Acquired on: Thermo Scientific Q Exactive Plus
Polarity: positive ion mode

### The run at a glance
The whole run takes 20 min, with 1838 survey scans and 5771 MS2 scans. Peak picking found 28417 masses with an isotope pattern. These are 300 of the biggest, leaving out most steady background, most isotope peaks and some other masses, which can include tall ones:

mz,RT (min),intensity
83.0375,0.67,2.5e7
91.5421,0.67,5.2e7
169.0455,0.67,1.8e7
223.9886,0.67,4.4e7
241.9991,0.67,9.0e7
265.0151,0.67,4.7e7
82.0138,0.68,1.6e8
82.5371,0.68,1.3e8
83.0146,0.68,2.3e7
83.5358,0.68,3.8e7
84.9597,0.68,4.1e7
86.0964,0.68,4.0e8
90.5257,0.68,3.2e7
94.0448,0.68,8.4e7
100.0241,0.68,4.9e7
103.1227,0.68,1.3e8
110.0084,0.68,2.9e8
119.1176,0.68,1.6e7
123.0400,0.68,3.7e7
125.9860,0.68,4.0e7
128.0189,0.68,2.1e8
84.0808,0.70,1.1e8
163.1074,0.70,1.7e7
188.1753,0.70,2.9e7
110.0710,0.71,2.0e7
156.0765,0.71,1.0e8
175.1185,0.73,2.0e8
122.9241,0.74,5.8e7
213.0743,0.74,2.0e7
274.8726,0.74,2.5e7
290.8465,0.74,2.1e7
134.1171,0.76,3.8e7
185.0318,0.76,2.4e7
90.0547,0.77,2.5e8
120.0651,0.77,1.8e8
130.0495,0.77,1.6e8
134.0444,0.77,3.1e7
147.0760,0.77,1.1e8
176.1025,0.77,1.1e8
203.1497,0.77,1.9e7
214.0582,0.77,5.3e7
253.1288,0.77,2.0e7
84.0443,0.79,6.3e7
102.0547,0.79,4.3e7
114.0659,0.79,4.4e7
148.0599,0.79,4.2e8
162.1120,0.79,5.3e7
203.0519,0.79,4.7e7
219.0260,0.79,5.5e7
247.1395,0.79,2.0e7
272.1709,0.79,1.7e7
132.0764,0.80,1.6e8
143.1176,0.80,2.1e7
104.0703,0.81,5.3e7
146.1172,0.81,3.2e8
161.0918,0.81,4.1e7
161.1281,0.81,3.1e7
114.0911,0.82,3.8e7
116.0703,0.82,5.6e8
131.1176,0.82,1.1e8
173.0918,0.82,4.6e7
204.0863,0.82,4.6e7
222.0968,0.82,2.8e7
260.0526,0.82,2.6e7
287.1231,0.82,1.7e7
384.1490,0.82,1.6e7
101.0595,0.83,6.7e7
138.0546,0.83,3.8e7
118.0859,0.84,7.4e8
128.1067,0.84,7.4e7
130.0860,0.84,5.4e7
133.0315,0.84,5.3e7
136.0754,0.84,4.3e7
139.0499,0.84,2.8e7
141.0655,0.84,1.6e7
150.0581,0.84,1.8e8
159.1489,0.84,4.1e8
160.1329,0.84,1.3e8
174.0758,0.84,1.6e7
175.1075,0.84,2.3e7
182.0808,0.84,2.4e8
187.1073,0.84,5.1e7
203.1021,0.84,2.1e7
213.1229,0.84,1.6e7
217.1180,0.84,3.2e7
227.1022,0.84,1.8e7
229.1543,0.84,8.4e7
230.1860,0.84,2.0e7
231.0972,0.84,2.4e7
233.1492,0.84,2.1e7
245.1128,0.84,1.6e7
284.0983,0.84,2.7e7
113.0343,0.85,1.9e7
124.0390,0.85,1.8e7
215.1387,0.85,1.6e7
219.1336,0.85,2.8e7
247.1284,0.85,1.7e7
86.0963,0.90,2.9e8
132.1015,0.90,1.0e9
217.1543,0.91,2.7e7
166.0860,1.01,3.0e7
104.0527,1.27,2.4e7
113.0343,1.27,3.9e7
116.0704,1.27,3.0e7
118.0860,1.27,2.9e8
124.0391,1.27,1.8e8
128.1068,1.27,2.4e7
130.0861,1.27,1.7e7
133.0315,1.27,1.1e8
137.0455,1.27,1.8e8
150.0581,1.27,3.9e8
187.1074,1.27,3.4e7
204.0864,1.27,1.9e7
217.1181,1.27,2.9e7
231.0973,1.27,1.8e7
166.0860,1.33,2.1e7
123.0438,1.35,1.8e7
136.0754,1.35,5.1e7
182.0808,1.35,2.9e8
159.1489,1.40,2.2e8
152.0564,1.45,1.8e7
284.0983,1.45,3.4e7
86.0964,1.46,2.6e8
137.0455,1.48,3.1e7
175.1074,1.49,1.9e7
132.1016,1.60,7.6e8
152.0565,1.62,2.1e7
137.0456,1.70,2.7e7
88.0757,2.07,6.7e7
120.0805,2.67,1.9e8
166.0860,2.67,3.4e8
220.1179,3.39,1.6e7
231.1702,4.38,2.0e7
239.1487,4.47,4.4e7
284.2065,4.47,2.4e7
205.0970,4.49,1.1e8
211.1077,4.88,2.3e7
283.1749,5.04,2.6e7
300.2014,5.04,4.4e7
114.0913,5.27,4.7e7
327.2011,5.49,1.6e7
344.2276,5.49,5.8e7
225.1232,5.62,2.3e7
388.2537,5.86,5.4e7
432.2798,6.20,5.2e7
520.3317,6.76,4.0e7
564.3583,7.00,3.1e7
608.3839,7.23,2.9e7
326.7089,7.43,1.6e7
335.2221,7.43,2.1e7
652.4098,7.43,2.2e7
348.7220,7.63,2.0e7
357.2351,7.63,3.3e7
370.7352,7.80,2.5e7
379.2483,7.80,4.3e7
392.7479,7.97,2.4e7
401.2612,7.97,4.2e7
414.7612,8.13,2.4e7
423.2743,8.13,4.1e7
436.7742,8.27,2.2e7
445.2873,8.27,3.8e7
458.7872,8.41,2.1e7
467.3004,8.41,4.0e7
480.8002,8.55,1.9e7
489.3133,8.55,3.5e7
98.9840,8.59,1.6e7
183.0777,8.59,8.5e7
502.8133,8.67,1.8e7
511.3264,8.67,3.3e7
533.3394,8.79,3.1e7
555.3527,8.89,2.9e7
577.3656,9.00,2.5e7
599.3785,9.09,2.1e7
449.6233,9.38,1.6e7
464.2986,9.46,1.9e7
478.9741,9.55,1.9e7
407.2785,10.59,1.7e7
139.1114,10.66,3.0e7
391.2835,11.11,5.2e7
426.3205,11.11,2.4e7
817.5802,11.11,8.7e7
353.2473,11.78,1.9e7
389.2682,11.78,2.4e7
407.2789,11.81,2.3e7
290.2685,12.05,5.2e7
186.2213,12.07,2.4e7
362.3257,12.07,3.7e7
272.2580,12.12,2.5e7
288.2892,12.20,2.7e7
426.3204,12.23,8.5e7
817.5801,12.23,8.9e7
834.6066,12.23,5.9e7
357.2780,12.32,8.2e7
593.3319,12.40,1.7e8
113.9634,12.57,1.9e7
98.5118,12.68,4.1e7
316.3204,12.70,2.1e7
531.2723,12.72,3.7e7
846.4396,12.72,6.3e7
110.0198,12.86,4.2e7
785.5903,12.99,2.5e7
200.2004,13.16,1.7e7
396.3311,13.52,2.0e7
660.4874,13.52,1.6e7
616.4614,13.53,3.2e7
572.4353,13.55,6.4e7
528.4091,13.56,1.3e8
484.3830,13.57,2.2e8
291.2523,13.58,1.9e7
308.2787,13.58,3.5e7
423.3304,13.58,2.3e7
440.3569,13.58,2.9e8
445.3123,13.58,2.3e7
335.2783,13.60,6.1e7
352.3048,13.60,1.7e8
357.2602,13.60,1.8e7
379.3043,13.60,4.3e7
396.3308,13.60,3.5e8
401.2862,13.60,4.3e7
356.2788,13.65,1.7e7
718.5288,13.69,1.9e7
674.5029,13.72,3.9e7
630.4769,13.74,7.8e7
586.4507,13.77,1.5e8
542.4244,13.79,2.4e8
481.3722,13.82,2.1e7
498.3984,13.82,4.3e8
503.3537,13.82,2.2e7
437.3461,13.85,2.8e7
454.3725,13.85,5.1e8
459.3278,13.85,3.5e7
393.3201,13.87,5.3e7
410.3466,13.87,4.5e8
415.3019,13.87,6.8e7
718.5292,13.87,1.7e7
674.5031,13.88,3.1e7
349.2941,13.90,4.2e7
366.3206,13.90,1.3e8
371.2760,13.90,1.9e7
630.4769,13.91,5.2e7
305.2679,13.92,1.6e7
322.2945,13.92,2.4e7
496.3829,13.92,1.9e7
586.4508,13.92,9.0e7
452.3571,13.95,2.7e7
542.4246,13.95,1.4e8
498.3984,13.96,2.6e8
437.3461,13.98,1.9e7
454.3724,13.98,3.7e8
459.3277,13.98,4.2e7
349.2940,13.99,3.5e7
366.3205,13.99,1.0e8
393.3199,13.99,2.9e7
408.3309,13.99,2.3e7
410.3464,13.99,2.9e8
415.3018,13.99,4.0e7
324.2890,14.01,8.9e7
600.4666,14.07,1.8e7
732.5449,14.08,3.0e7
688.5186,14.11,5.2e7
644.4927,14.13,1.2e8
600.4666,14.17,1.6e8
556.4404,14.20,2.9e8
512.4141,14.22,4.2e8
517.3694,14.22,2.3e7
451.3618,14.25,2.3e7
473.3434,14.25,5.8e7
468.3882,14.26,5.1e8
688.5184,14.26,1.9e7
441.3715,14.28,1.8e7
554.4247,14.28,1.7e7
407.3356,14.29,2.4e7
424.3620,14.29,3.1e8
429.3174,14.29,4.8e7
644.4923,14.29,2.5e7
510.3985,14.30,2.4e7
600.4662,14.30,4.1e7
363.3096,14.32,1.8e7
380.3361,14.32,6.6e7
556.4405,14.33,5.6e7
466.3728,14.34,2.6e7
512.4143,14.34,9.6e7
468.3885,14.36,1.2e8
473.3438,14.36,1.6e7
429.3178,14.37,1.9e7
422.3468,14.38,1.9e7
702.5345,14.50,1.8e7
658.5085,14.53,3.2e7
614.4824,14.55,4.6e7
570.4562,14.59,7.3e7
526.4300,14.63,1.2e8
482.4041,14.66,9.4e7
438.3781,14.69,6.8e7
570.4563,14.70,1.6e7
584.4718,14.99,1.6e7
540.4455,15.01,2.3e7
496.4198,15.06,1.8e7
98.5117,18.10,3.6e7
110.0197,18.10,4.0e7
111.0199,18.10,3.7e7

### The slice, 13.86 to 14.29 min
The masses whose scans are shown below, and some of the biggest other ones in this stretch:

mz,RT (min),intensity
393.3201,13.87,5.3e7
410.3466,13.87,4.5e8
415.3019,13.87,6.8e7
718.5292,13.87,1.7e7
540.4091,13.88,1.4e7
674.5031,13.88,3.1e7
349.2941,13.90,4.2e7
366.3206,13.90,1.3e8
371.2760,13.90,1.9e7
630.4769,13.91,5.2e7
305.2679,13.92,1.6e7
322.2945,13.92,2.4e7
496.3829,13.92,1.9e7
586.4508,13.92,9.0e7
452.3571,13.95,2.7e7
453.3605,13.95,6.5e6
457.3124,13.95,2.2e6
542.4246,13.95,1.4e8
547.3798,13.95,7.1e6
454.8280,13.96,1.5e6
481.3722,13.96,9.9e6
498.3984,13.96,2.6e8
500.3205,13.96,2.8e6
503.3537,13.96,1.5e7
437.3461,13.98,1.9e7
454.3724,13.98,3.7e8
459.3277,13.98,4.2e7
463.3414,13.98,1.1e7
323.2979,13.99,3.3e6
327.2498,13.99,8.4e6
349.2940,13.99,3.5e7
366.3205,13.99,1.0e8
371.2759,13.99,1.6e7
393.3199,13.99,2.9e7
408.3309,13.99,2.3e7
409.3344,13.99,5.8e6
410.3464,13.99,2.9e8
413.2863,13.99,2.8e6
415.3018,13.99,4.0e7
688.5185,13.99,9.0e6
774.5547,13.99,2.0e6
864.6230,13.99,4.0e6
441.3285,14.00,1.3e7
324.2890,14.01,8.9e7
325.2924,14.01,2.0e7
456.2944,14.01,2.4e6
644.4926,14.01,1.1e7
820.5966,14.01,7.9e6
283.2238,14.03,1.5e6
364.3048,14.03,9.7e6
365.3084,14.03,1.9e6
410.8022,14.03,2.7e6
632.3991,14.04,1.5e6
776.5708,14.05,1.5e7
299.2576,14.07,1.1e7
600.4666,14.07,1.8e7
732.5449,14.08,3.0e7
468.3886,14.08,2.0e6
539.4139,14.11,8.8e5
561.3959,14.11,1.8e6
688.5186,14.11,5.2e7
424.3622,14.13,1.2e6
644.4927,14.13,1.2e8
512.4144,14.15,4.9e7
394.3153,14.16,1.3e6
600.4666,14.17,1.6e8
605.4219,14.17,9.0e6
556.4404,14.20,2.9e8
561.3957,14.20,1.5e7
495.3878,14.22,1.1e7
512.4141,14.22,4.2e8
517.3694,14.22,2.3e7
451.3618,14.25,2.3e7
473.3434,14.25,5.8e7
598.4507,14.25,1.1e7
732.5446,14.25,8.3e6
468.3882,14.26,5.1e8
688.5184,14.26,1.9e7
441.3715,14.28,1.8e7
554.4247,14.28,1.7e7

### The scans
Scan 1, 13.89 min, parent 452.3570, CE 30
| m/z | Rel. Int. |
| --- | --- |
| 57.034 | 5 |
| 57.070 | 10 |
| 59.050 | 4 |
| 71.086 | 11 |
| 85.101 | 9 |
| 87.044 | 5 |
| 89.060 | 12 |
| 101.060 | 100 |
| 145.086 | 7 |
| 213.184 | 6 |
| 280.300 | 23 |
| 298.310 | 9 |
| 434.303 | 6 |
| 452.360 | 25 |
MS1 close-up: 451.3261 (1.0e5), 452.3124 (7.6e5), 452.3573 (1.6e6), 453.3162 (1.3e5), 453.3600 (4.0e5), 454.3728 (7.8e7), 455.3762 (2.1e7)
Tentative composition C23H50NO7+. This spectrum alone may not be enough to confirm it. (p = 0.54).
Peak formulas, by exact mass: 452.360 = C23H50NO7+ (precursor); 298.310 = C19H40NO+; 213.184 = C13H25O2+; 145.086 = C7H13O3+; 101.060 = C5H9O2+; 89.060 = C4H9O2+; 87.044 = C4H7O2+; 85.101 = C6H13+; 71.086 = C5H11+; 57.070 = C4H9+; 57.034 = C3H5O+
Chance of each structure for C23H46O7 [M+NH4]+: CCCCCCCCCCCC(=O)OCCOCCOCCOCCOCCOC, p=0.32; not listed, p=0.68

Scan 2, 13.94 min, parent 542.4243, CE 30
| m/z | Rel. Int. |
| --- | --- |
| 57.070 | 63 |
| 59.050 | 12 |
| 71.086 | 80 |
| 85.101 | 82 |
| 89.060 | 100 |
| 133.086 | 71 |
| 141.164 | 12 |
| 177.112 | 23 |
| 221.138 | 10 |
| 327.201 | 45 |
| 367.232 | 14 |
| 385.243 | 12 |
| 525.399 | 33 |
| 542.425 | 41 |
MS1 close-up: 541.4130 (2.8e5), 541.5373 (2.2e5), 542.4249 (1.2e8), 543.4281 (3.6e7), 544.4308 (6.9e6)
[M+NH4]+ of C27H56O9; a weak lead is CCCCCCCCCCOCC(C)OCCOCCOCCOCCOCCOCCOCCO or something close to it. (p = 0.52). Class: Organooxygen compounds.
Peak formulas, by exact mass: 542.425 = C27H60NO9+ (precursor); 525.399 = C27H57O9+ (loss of NH3); 385.243 = C17H37O9+; 327.201 = C14H31O8+; 221.138 = C10H21O5+; 177.112 = C8H17O4+; 141.164 = C10H21+; 133.086 = C6H13O3+; 89.060 = C4H9O2+; 85.101 = C6H13+; 71.086 = C5H11+; 59.050 = C3H7O+; 57.070 = C4H9+
Chance of each structure for C27H56O9 [M+NH4]+: CCCCCCCCCCOCC(C)OCCOCCOCCOCCOCCOCCOCCO, p=0.39; CCCCCCCCCCOCCCOCCOCCOCCOCCOCCOCCOCCO (in silico), p=0.04; CCCCCCCCCCCOCCOCCOCCOCCOCCOCCOCCOCCO, p=0.03; not listed, p=0.54

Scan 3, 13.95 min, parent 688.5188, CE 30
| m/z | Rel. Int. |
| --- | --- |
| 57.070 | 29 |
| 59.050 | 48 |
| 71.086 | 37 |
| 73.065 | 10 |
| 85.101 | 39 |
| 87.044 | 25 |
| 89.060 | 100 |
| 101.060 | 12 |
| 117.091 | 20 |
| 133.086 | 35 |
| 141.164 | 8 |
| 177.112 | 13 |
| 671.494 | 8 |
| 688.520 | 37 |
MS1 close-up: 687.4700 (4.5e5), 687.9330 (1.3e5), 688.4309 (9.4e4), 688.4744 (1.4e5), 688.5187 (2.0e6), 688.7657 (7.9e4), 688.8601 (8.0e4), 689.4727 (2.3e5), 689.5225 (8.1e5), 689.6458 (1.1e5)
[M+NH4]+ of C34H70O12; a weak lead is CCCCCCCCCCCCOCCOCCOCCOCCOCCOCCOCCOCCOCCOCCOCCO or something close to it. (p = 0.54). Class: Organooxygen compounds.
Peak formulas, by exact mass: 688.520 = C34H74NO12+ (precursor); 671.494 = C34H71O12+ (loss of NH3); 177.112 = C8H17O4+; 141.164 = C10H21+; 133.086 = C6H13O3+; 117.091 = C6H13O2+; 101.060 = C5H9O2+; 89.060 = C4H9O2+; 87.044 = C4H7O2+; 85.101 = C6H13+; 73.065 = C4H9O+; 71.086 = C5H11+; 59.050 = C3H7O+; 57.070 = C4H9+

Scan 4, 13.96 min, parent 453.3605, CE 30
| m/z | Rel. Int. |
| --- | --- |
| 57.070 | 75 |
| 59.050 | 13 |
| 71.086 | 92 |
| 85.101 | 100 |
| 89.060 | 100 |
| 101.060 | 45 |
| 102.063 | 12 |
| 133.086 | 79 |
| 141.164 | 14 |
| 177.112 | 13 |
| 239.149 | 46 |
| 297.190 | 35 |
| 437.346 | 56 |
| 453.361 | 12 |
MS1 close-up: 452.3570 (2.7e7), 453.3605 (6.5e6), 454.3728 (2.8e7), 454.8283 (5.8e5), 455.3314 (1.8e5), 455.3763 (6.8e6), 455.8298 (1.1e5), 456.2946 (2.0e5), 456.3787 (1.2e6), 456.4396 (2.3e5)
By mass alone: 141.164 C10H21+, 133.086 C6H13O3+, 101.060 C5H9O2+, 89.060 C4H9O2+, 85.101 C6H13+, 71.086 C5H11+, 59.050 C3H7O+, 57.070 C4H9+.

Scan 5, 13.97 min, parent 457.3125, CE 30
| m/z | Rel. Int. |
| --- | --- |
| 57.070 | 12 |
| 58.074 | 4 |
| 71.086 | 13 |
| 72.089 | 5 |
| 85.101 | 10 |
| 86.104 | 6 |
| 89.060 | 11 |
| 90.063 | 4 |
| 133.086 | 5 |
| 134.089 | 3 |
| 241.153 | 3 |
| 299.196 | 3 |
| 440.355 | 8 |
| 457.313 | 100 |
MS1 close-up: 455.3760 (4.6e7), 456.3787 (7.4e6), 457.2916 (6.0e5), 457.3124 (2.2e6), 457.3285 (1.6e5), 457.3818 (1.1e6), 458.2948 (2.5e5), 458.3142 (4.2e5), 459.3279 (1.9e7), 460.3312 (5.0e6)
By mass alone: 133.086 C6H13O3+, 89.060 C4H9O2+, 85.101 C6H13+, 71.086 C5H11+, 57.070 C4H9+.

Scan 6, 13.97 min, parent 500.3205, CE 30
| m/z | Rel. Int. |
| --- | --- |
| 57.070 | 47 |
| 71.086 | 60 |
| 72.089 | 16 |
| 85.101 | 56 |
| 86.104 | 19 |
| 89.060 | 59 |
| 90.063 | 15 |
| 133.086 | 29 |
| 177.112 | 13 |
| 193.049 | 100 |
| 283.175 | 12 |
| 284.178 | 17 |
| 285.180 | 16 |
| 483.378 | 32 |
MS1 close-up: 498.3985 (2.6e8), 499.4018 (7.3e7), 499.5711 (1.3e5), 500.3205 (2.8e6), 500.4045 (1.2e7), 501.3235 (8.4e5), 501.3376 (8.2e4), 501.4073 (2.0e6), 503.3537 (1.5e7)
By mass alone: 133.086 C6H13O3+, 89.060 C4H9O2+, 85.101 C6H13+, 71.086 C5H11+, 57.070 C4H9+. The spectrum may be mixed.

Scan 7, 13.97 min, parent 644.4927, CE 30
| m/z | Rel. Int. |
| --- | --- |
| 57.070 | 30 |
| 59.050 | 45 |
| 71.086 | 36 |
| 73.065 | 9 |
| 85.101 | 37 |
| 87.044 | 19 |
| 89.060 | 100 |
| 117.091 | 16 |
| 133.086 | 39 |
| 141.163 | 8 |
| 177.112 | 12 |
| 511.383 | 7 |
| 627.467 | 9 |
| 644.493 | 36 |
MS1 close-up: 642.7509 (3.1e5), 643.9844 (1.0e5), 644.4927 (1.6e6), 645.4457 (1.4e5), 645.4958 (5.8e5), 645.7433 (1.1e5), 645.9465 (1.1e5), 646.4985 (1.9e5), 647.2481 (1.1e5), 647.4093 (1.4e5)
[M+NH4]+ of C32H66O11; a weak lead is CCCCCCCCCCCCOCCOCCOCCOCCOCCOCCOCCOCCOCCOCCO or something close to it. (p = 0.51). Class: Organooxygen compounds.
Peak formulas, by exact mass: 644.493 = C32H70NO11+ (precursor); 627.467 = C32H67O11+ (loss of NH3); 511.383 = C26H55O9+; 177.112 = C8H17O4+; 141.163 = C10H21+; 133.086 = C6H13O3+; 117.091 = C6H13O2+; 89.060 = C4H9O2+; 87.044 = C4H7O2+; 85.101 = C6H13+; 73.065 = C4H9O+; 71.086 = C5H11+; 59.050 = C3H7O+; 57.070 = C4H9+

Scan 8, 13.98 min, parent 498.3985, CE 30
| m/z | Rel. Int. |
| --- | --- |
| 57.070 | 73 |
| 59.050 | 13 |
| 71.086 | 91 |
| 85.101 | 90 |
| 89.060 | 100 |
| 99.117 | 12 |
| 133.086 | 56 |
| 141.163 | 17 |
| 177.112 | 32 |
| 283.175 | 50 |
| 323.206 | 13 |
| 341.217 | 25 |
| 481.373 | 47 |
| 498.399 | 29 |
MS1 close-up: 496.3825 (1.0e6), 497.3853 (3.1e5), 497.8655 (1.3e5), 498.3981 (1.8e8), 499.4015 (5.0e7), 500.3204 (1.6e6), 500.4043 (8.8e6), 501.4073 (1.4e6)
[M+NH4]+ of C25H52O8; a weak lead is CCCCCCCCCCCOCCOCCOCCOCCOCCOCCOCCO or something close to it. (p = 0.52). Class: Organooxygen compounds.
Peak formulas, by exact mass: 498.399 = C25H56NO8+ (precursor); 481.373 = C25H53O8+ (loss of NH3); 341.217 = C15H33O8+; 283.175 = C12H27O7+; 177.112 = C8H17O4+; 141.163 = C10H21+; 133.086 = C6H13O3+; 99.117 = C7H15+; 89.060 = C4H9O2+; 85.101 = C6H13+; 71.086 = C5H11+; 59.050 = C3H7O+; 57.070 = C4H9+

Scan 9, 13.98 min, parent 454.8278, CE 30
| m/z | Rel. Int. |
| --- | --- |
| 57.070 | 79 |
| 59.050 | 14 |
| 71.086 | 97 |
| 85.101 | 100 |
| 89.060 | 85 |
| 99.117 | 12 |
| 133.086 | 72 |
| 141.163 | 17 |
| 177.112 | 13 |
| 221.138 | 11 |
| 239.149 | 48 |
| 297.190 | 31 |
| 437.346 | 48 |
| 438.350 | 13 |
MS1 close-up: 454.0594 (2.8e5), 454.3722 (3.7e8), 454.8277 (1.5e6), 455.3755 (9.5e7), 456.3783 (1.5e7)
By mass alone: 141.163 C10H21+, 133.086 C6H13O3+, 99.117 C7H15+, 89.060 C4H9O2+, 85.101 C6H13+, 71.086 C5H11+, 59.050 C3H7O+, 57.070 C4H9+. The spectrum may be mixed.

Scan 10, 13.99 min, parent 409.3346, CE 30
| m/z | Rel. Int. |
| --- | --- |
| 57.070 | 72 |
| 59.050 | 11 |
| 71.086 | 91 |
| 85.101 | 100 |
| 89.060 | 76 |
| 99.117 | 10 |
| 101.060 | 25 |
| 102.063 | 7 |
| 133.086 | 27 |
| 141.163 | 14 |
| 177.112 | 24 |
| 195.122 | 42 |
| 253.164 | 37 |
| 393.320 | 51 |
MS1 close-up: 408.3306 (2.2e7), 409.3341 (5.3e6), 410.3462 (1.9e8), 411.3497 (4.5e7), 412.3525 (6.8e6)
Likely formula C21H42O6 ([M+NH4]+, ion C21H46NO6+). What was isolated is the M+1 isotope of that ion. (p = 0.70)

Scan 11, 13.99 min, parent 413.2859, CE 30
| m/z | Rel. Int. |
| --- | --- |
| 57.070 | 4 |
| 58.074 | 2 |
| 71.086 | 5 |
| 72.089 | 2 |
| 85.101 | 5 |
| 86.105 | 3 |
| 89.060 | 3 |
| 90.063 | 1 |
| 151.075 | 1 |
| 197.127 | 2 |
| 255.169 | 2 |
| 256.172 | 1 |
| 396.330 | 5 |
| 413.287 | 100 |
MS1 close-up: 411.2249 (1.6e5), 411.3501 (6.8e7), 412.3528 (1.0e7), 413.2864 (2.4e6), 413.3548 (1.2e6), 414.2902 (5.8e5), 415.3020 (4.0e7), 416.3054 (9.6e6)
Tentative composition C21H42NaO6+. This ion alone may not settle the call.

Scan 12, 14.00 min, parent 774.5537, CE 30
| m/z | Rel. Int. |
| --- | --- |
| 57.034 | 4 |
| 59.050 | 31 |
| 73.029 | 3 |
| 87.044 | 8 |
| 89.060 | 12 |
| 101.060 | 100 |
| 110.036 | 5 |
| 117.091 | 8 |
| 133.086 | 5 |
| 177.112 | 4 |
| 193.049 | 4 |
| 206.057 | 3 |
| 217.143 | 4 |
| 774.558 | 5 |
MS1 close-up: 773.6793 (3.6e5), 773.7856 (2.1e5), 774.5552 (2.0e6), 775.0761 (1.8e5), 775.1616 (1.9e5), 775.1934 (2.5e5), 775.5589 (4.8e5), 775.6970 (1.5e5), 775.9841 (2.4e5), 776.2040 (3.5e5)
By mass alone: 117.091 C6H13O2+, 101.060 C5H9O2+, 89.060 C4H9O2+, 87.044 C4H7O2+, 59.050 C3H7O+.

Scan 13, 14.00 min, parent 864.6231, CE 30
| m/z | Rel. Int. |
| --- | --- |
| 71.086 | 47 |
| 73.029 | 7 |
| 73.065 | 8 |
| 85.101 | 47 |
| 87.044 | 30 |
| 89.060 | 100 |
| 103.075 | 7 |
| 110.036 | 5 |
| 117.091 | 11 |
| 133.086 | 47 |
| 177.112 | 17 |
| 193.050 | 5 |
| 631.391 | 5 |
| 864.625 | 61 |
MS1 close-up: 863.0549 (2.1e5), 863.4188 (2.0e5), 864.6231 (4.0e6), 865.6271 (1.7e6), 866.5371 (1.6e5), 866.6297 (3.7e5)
Likely formula C42H86O16 ([M+NH4]+, ion C42H90NO16+). (p = 0.89).
Peak formulas, by exact mass: 864.625 = C42H90NO16+ (precursor); 193.050 = C10H9O4+; 177.112 = C8H17O4+; 133.086 = C6H13O3+; 117.091 = C6H13O2+; 103.075 = C5H11O2+; 89.060 = C4H9O2+; 87.044 = C4H7O2+; 85.101 = C6H13+; 73.065 = C4H9O+; 73.029 = C3H5O2+; 71.086 = C5H11+

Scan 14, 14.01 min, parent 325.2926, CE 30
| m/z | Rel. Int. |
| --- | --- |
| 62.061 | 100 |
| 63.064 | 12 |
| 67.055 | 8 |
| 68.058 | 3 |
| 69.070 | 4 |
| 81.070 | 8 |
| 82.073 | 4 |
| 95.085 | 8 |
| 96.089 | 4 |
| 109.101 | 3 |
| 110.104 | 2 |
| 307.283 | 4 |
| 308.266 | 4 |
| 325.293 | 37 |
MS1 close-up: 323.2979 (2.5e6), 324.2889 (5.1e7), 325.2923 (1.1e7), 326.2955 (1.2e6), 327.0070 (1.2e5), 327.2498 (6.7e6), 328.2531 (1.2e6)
Tentatively the lipid Cer 20:1;O2 (C20H39NO3, [M+H-H2O]+). What was isolated is the M+1 isotope of that ion. (p = 0.62)

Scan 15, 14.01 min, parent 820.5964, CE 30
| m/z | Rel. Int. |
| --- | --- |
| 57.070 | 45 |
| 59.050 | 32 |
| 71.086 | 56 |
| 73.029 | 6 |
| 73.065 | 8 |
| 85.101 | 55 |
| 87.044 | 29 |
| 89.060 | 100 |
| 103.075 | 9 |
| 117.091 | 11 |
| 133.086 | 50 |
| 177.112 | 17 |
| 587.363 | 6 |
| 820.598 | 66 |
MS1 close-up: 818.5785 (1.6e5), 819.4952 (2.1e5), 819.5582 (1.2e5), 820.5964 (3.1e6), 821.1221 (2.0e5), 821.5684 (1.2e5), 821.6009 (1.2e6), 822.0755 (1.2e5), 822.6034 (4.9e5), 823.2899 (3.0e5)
Likely formula C40H82O15 ([M+NH4]+, ion C40H86NO15+). (p = 0.85).
Peak formulas, by exact mass: 820.598 = C40H86NO15+ (precursor); 177.112 = C8H17O4+; 133.086 = C6H13O3+; 117.091 = C6H13O2+; 103.075 = C5H11O2+; 89.060 = C4H9O2+; 87.044 = C4H7O2+; 85.101 = C6H13+; 73.065 = C4H9O+; 73.029 = C3H5O2+; 71.086 = C5H11+; 59.050 = C3H7O+; 57.070 = C4H9+

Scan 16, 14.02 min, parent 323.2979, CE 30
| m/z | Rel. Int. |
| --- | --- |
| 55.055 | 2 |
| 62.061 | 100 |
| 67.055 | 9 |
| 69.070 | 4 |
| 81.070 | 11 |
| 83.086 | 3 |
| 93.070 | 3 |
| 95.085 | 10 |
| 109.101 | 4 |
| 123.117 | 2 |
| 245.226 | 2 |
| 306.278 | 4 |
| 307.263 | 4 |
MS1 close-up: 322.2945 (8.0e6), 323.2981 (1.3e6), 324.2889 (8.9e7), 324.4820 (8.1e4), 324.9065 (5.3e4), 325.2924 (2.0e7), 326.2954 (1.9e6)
Tentative composition C17H40NO4+. (p = 0.88) Class: Organooxygen compounds. What was isolated is the M+1 isotope of that ion.

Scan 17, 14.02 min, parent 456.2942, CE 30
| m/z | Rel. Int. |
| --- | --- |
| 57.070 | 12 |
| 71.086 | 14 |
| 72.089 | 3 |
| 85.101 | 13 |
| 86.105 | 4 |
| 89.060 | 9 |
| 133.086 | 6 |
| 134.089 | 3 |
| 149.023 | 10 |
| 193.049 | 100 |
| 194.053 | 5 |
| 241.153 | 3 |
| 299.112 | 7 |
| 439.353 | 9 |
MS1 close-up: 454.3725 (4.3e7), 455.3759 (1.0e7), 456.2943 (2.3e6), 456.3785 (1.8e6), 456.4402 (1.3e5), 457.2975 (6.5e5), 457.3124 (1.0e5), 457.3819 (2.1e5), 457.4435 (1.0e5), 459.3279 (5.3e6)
By mass alone: 133.086 C6H13O3+, 89.060 C4H9O2+, 85.101 C6H13+, 71.086 C5H11+, 57.070 C4H9+.

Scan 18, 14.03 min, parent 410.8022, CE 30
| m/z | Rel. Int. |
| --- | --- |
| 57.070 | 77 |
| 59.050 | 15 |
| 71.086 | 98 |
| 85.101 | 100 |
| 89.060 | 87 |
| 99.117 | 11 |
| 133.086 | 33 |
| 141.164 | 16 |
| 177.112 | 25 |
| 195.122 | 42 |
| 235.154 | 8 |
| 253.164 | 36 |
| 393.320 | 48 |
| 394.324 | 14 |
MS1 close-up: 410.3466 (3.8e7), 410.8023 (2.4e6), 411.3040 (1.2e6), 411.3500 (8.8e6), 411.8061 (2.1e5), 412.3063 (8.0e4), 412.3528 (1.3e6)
By mass alone: 141.164 C10H21+, 133.086 C6H13O3+, 99.117 C7H15+, 89.060 C4H9O2+, 85.101 C6H13+, 71.086 C5H11+, 59.050 C3H7O+, 57.070 C4H9+. The spectrum may be mixed.

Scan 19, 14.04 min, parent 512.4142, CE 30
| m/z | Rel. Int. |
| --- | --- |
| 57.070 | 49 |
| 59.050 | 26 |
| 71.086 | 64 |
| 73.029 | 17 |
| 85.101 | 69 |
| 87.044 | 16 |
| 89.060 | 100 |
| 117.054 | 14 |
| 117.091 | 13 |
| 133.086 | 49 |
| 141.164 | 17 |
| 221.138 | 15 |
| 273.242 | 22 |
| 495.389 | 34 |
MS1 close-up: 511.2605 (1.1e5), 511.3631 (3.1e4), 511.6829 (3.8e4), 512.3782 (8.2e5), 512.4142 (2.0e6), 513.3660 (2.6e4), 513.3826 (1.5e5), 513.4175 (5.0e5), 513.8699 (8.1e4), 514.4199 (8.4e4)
[M+NH4]+ of C26H54O8; a weak lead is Dodecylheptaglycol, CCCCCCCCCCCCOCCOCCOCCOCCOCCOCCOCCO or something close to it. (p = 0.52). Class: Organooxygen compounds.
Peak formulas, by exact mass: 495.389 = C26H55O8+ (loss of NH3); 273.242 = C16H33O3+; 221.138 = C10H21O5+; 141.164 = C10H21+; 133.086 = C6H13O3+; 117.091 = C6H13O2+; 117.054 = C5H9O3+; 89.060 = C4H9O2+; 87.044 = C4H7O2+; 85.101 = C6H13+; 73.029 = C3H5O2+; 71.086 = C5H11+; 59.050 = C3H7O+; 57.070 = C4H9+

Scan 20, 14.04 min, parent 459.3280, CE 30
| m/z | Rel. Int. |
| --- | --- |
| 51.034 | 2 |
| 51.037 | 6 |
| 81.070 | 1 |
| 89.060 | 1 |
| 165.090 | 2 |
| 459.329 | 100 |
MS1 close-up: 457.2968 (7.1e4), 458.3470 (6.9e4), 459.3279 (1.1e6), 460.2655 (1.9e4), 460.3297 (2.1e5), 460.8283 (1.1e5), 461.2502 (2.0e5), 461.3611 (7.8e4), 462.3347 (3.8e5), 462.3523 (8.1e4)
The ion is C23H48NaO7+. This ion alone may not settle the call.

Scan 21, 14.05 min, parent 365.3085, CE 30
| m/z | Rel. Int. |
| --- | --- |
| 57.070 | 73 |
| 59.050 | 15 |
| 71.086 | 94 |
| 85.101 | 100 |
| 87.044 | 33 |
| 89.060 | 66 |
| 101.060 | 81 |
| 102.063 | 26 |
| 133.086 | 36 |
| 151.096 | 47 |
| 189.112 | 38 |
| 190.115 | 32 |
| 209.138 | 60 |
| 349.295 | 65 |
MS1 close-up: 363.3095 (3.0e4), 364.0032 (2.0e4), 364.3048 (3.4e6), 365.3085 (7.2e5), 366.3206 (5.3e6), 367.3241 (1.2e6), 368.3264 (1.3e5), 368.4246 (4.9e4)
Likely formula C19H38O5 ([M+NH4]+, ion C19H42NO5+). What was isolated is the M+1 isotope of that ion. (p = 0.89)

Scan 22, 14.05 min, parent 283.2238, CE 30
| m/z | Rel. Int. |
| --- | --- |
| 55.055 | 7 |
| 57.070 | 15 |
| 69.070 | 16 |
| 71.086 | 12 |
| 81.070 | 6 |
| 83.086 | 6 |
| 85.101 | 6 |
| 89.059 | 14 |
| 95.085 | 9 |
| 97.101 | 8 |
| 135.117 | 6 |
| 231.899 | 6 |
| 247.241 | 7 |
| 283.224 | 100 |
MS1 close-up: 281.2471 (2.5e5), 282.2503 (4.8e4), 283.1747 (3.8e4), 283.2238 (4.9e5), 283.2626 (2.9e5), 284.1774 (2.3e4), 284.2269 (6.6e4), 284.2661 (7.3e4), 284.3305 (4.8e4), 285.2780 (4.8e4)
Likely formula C15H32O3 ([M+Na]+, ion C15H32NaO3+). (p = 0.90). Class: Organooxygen compounds. This ion alone may not settle the call.
Peak formulas, by exact mass: 283.224 = C15H32NaO3+ (precursor); 135.117 = C10H15+; 97.101 = C7H13+; 95.085 = C7H11+; 85.101 = C6H13+; 83.086 = C6H11+; 81.070 = C6H9+; 71.086 = C5H11+; 69.070 = C5H9+; 57.070 = C4H9+; 55.055 = C4H7+

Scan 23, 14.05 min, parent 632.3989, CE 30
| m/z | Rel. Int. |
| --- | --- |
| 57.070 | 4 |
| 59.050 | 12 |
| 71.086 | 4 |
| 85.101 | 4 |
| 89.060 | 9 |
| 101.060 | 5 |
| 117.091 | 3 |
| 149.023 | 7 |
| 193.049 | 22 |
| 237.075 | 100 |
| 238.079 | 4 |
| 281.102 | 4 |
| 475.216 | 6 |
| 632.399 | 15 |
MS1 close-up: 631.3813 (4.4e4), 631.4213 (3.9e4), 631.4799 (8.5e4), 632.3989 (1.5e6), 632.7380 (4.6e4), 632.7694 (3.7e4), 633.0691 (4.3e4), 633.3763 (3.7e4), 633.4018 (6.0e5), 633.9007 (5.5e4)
By mass alone: 89.060 C4H9O2+, 59.050 C3H7O+.

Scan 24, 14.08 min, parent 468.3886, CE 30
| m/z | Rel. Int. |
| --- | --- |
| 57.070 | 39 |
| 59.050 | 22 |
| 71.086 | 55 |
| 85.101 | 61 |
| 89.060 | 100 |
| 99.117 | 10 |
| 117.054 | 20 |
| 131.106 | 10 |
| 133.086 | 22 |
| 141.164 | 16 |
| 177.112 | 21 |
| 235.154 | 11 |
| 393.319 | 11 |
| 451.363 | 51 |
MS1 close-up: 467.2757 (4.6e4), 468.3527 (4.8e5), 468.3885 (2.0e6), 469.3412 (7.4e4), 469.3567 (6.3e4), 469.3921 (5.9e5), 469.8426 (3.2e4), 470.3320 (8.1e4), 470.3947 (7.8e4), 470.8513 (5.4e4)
[M+NH4]+ of C24H50O7; a weak lead is Hexaethylene glycol monododecyl ether, CCCCCCCCCCCCOCCOCCOCCOCCOCCOCCO or something close to it. (p = 0.53). Class: Organooxygen compounds.
Peak formulas, by exact mass: 451.363 = C24H51O7+ (loss of NH3); 393.319 = C21H45O6+ (loss of C3H9NO); 235.154 = C11H23O5+; 141.164 = C10H21+; 131.106 = C7H15O2+; 117.054 = C5H9O3+; 99.117 = C7H15+; 85.101 = C6H13+; 71.086 = C5H11+; 59.050 = C3H7O+; 57.070 = C4H9+

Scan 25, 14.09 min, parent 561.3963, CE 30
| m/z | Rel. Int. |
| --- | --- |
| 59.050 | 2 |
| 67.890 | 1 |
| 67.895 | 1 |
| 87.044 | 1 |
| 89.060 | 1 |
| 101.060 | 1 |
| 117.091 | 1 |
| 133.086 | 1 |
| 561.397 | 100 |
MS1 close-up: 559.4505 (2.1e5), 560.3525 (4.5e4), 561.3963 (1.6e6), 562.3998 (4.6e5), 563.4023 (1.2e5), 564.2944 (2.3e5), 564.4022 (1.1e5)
[M+Na]+ of C28H58O9; a weak lead is CCCCCCCCCCOCC(C)OCC(C)OCCOCCOCCOCCOCCOCCO or something close to it. (p = 0.50). Class: Organooxygen compounds. This ion alone may not settle the call.
Peak formulas, by exact mass: 561.397 = C28H58NaO9+ (precursor); 133.086 = C6H13O3+; 117.091 = C6H13O2+; 101.060 = C5H9O2+; 89.060 = C4H9O2+; 87.044 = C4H7O2+; 59.050 = C3H7O+

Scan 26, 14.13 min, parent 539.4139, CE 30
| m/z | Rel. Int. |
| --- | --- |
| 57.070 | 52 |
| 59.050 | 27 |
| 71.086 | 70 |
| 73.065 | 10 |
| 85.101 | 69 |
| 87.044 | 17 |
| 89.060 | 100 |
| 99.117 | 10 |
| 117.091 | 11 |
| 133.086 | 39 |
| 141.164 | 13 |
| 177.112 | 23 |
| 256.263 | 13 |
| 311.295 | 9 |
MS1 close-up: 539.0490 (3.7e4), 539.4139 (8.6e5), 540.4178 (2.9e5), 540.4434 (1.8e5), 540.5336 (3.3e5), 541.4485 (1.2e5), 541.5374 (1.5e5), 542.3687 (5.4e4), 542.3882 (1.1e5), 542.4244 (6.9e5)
Elutes with scan 25, and the two masses fit one molecule, C28H58O9, as [M+Na]+ there and [M+H]+ here. Without that clue: [M+H]+ of C28H58O9; a weak lead is Octaethylene glycol monododecyl ether, CCCCCCCCCCCCOCCOCCOCCOCCOCCOCCOCCOCCO or something close to it. (p = 0.69). Class: Organooxygen compounds.
Peak formulas, by exact mass: 177.112 = C8H17O4+; 141.164 = C10H21+; 133.086 = C6H13O3+; 117.091 = C6H13O2+; 99.117 = C7H15+; 89.060 = C4H9O2+; 87.044 = C4H7O2+; 85.101 = C6H13+; 73.065 = C4H9O+; 71.086 = C5H11+; 59.050 = C3H7O+; 57.070 = C4H9+

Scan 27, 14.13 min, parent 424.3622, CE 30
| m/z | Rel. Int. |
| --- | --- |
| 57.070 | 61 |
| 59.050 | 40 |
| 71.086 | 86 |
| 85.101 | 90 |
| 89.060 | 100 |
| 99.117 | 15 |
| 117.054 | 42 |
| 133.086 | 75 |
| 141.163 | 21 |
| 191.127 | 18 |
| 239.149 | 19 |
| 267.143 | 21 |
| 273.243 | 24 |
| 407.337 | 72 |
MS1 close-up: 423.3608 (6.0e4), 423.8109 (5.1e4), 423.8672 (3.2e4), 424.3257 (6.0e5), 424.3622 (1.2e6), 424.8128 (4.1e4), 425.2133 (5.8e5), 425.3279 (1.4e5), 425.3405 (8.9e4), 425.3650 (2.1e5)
Likely formula C22H46O6 ([M+NH4]+, ion C22H50NO6+). (p = 0.93).
Peak formulas, by exact mass: 407.337 = C22H47O6+ (loss of NH3); 239.149 = C10H23O6+; 191.127 = C9H19O4+; 141.163 = C10H21+; 117.054 = C5H9O3+; 99.117 = C7H15+; 85.101 = C6H13+; 71.086 = C5H11+; 59.050 = C3H7O+; 57.070 = C4H9+

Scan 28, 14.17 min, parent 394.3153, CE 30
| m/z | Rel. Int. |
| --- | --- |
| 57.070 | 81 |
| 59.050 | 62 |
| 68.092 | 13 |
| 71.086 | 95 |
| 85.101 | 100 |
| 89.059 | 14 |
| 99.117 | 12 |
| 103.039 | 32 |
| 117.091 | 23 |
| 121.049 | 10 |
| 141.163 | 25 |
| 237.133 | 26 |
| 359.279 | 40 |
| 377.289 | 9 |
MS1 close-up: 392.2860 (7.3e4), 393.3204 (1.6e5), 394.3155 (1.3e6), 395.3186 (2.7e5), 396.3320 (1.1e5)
Likely formula C20H40O6 ([M+NH4]+, ion C20H44NO6+). (p = 0.94).
Peak formulas, by exact mass: 377.289 = C20H41O6+ (loss of NH3); 359.279 = C20H39O5+ (loss of H2O + NH3); 237.133 = C10H21O6+; 141.163 = C10H21+; 121.049 = C4H9O4+; 117.091 = C6H13O2+; 103.039 = C4H7O3+; 99.117 = C7H15+; 89.059 = C4H9O2+; 85.101 = C6H13+; 71.086 = C5H11+; 59.050 = C3H7O+; 57.070 = C4H9+

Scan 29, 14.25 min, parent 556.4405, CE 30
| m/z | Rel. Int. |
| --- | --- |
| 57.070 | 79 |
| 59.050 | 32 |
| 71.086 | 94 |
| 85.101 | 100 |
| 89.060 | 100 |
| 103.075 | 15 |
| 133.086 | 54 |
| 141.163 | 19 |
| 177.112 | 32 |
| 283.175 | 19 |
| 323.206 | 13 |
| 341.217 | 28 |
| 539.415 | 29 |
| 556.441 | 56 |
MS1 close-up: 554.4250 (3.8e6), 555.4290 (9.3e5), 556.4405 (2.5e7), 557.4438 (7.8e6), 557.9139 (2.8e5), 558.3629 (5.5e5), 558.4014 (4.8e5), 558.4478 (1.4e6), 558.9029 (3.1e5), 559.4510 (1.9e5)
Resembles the [M+NH4]+ spectrum of Polidocanol (CCCCCCCCCCCCOCCOCCOCCOCCOCCOCCOCCOCCOCCO, m/z 600.4681); the precursor differs by -C2H4O. So [M+NH4]+ of C28H58O9. The link is tentative.
Peak formulas, by exact mass: 556.441 = C28H62NO9+ (precursor); 539.415 = C28H59O9+ (loss of NH3); 283.175 = C12H27O7+; 177.112 = C8H17O4+; 133.086 = C6H13O3+; 89.060 = C4H9O2+; 85.101 = C6H13+; 71.086 = C5H11+; 57.070 = C4H9+

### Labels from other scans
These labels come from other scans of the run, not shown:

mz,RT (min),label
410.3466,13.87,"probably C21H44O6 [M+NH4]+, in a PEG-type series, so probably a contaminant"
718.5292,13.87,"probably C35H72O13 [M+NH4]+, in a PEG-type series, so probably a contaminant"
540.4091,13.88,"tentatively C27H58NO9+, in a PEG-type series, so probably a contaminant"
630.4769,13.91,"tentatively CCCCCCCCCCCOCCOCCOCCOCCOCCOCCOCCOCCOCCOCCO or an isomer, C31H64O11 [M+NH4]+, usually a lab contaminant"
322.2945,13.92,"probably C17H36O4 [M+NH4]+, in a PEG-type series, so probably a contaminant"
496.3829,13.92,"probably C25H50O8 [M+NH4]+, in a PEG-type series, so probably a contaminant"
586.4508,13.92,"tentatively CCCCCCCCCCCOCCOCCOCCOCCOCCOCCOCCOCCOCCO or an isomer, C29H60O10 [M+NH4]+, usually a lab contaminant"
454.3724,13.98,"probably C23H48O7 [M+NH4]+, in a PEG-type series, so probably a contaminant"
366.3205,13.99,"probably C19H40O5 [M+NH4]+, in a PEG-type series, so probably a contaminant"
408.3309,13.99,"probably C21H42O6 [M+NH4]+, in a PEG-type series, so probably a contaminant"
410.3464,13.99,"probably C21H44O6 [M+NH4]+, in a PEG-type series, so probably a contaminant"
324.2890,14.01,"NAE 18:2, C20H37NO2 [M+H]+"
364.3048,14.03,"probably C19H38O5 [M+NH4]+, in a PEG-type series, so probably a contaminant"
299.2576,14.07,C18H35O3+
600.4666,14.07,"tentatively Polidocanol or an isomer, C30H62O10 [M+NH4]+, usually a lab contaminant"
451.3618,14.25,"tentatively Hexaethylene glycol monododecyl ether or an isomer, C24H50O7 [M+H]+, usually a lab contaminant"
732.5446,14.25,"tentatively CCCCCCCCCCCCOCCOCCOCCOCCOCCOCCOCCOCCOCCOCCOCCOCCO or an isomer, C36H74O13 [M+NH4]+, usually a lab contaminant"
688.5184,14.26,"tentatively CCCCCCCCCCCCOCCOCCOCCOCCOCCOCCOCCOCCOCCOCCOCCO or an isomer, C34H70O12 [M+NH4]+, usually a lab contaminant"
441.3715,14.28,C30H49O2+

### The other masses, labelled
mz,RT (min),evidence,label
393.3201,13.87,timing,"probably [M+H]+ of the molecule that gives 410.3466 (C21H44O6), in a PEG-type series, so probably a contaminant"
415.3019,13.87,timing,"probably [M+Na]+ of the molecule that gives 410.3466 (C21H44O6), in a PEG-type series, so probably a contaminant"
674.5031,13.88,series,"probably an ethoxylated polymer, one of a series with steps of C2H4O"
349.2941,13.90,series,"probably an ethoxylated polymer, one of a series with steps of C2H4O"
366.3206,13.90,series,"probably an ethoxylated polymer, one of a series with steps of C2H4O"
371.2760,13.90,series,"probably an ethoxylated polymer, one of a series with steps of C2H4O"
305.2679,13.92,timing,"probably [M+H]+ of the molecule that gives 322.2945 (C17H36O4), in a PEG-type series, so probably a contaminant"
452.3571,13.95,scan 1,"tentatively C23H50NO7+, in a PEG-type series, so probably a contaminant"
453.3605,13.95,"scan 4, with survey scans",probably an isotope peak of 452.3571
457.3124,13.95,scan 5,unknown
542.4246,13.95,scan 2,"tentatively CCCCCCCCCCOCC(C)OCCOCCOCCOCCOCCOCCOCCO or an isomer, C27H56O9 [M+NH4]+, usually a lab contaminant"
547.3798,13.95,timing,"probably [M+Na]+ of the molecule that gives 542.4246 (tentatively CCCCCCCCCCOCC(C)OCCOCCOCCOCCOCCOCCOCCO or an isomer), usually a lab contaminant"
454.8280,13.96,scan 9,unknown
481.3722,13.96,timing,"probably [M+H]+ of the molecule that gives 498.3984 (tentatively CCCCCCCCCCCOCCOCCOCCOCCOCCOCCOCCO or an isomer), usually a lab contaminant"
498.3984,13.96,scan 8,"tentatively CCCCCCCCCCCOCCOCCOCCOCCOCCOCCOCCO or an isomer, C25H52O8 [M+NH4]+, usually a lab contaminant"
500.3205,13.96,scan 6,unknown
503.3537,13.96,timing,"probably [M+Na]+ of the molecule that gives 498.3984 (tentatively CCCCCCCCCCCOCCOCCOCCOCCOCCOCCOCCO or an isomer), usually a lab contaminant"
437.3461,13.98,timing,"probably [M+H]+ of the molecule that gives 454.3724 (C23H48O7), in a PEG-type series, so probably a contaminant"
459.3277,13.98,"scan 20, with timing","probably [M+Na]+ of the molecule that gives 454.3724 (C23H48O7), in a PEG-type series, so probably a contaminant"
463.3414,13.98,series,"probably an ethoxylated polymer, one of a series with steps of C2H4O"
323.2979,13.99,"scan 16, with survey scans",probably an isotope peak of 322.2945
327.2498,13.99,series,"probably an ethoxylated polymer, one of a series with steps of C2H4O"
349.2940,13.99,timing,"probably [M+H]+ of the molecule that gives 366.3205 (C19H40O5), in a PEG-type series, so probably a contaminant"
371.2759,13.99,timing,"probably [M+Na]+ of the molecule that gives 366.3205 (C19H40O5), in a PEG-type series, so probably a contaminant"
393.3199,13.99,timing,"probably [M+H]+ of the molecule that gives 410.3464 (C21H44O6), in a PEG-type series, so probably a contaminant"
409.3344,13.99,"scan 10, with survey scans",probably an isotope peak of 408.3309
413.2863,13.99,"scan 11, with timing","probably [M+Na]+ of the molecule that gives 408.3309 (C21H42O6), in a PEG-type series, so probably a contaminant"
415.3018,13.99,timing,"probably [M+Na]+ of the molecule that gives 410.3464 (C21H44O6), in a PEG-type series, so probably a contaminant"
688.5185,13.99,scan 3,"tentatively CCCCCCCCCCCCOCCOCCOCCOCCOCCOCCOCCOCCOCCOCCOCCO or an isomer, C34H70O12 [M+NH4]+, usually a lab contaminant"
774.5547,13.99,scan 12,unknown
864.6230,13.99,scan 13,"probably C42H86O16 [M+NH4]+, in a PEG-type series, so probably a contaminant"
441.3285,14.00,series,"probably an ethoxylated polymer, one of a series with steps of C2H4O"
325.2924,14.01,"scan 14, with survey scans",probably an isotope peak of 324.2890
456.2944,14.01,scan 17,unknown
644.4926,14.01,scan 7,"tentatively CCCCCCCCCCCCOCCOCCOCCOCCOCCOCCOCCOCCOCCOCCO or an isomer, C32H66O11 [M+NH4]+, usually a lab contaminant"
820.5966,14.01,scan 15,"probably C40H82O15 [M+NH4]+, in a PEG-type series, so probably a contaminant"
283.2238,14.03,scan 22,probably C15H32O3 [M+Na]+
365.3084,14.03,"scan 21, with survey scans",probably an isotope peak of 364.3048
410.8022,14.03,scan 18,unknown
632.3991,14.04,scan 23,unknown
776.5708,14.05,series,"probably an ethoxylated polymer, one of a series with steps of C2H4O"
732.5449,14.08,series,"probably an ethoxylated polymer, one of a series with steps of C2H4O"
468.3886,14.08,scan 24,"tentatively Hexaethylene glycol monododecyl ether or an isomer, C24H50O7 [M+NH4]+, usually a lab contaminant"
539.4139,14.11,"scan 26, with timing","tentatively Octaethylene glycol monododecyl ether or an isomer, C28H58O9 [M+H]+, usually a lab contaminant, though it may just be [M+H]+ of the molecule that gives 561.3959 (tentatively CCCCCCCCCCOCC(C)OCC(C)OCCOCCOCCOCCOCCOCCO or an isomer), usually a lab contaminant"
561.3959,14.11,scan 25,"tentatively CCCCCCCCCCOCC(C)OCC(C)OCCOCCOCCOCCOCCOCCO or an isomer, C28H58O9 [M+Na]+, usually a lab contaminant"
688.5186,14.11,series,"probably an ethoxylated polymer, one of a series with steps of C2H4O"
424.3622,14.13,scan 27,probably C22H46O6 [M+NH4]+
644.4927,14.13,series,"probably an ethoxylated polymer, one of a series with steps of C2H4O"
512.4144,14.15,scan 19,"tentatively Dodecylheptaglycol or an isomer, C26H54O8 [M+NH4]+, usually a lab contaminant"
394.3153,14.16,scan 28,probably C20H40O6 [M+NH4]+
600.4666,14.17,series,"probably an ethoxylated polymer, one of a series with steps of C2H4O"
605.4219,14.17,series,"probably an ethoxylated polymer, one of a series with steps of C2H4O"
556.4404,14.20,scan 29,"probably C28H58O9 [M+NH4]+, in a PEG-type series, so probably a contaminant"
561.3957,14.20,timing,"probably [M+Na]+ of the molecule that gives 556.4404 (C28H58O9), in a PEG-type series, so probably a contaminant"
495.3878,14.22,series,"probably an ethoxylated polymer, one of a series with steps of C2H4O"
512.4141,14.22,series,"probably an ethoxylated polymer, one of a series with steps of C2H4O"
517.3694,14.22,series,"probably an ethoxylated polymer, one of a series with steps of C2H4O"
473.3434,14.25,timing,"probably [M+Na]+ of the molecule that gives 451.3618 (tentatively Hexaethylene glycol monododecyl ether or an isomer), usually a lab contaminant"
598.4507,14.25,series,"probably an ethoxylated polymer, one of a series with steps of C2H4O"
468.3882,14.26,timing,"probably [M+NH4]+ of the molecule that gives 451.3618 (tentatively Hexaethylene glycol monododecyl ether or an isomer), usually a lab contaminant"
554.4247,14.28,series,"probably an ethoxylated polymer, one of a series with steps of C2H4O"

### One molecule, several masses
- At 13.87 min, 3 masses probably come from one molecule, C21H44O6, in a PEG-type series, so probably a contaminant: 410.3466 [M+NH4]+, 393.3201 [M+H]+ and 415.3019 [M+Na]+.
- At 13.92 min, 2 masses probably come from one molecule, C17H36O4, in a PEG-type series, so probably a contaminant: 322.2945 [M+NH4]+ and 305.2679 [M+H]+.
- At 13.95 min, 2 masses probably come from one molecule, tentatively CCCCCCCCCCOCC(C)OCCOCCOCCOCCOCCOCCOCCO or an isomer (C27H56O9), usually a lab contaminant: 542.4246 [M+NH4]+ and 547.3798 [M+Na]+.
- At 13.96 min, 3 masses probably come from one molecule, tentatively CCCCCCCCCCCOCCOCCOCCOCCOCCOCCOCCO or an isomer (C25H52O8), usually a lab contaminant: 498.3984 [M+NH4]+, 481.3722 [M+H]+ and 503.3537 [M+Na]+.
- At 13.98 min, 3 masses probably come from one molecule, C23H48O7, in a PEG-type series, so probably a contaminant: 454.3724 [M+NH4]+, 437.3461 [M+H]+ and 459.3277 [M+Na]+.
- At 13.99 min, 3 masses probably come from one molecule, C21H44O6, in a PEG-type series, so probably a contaminant: 410.3464 [M+NH4]+, 393.3199 [M+H]+ and 415.3018 [M+Na]+.
- At 13.99 min, 3 masses probably come from one molecule, C19H40O5, in a PEG-type series, so probably a contaminant: 366.3205 [M+NH4]+, 349.2940 [M+H]+ and 371.2759 [M+Na]+.
- At 13.99 min, 2 masses probably come from one molecule, C21H42O6, in a PEG-type series, so probably a contaminant: 408.3309 [M+NH4]+ and 413.2863 [M+Na]+.
- At 14.20 min, 2 masses probably come from one molecule, C28H58O9, in a PEG-type series, so probably a contaminant: 556.4404 [M+NH4]+ and 561.3957 [M+Na]+.
- At 14.25 min, 3 masses probably come from one molecule, tentatively Hexaethylene glycol monododecyl ether or an isomer (C24H50O7), usually a lab contaminant: 451.3618 [M+H]+, 473.3434 [M+Na]+ and 468.3882 [M+NH4]+.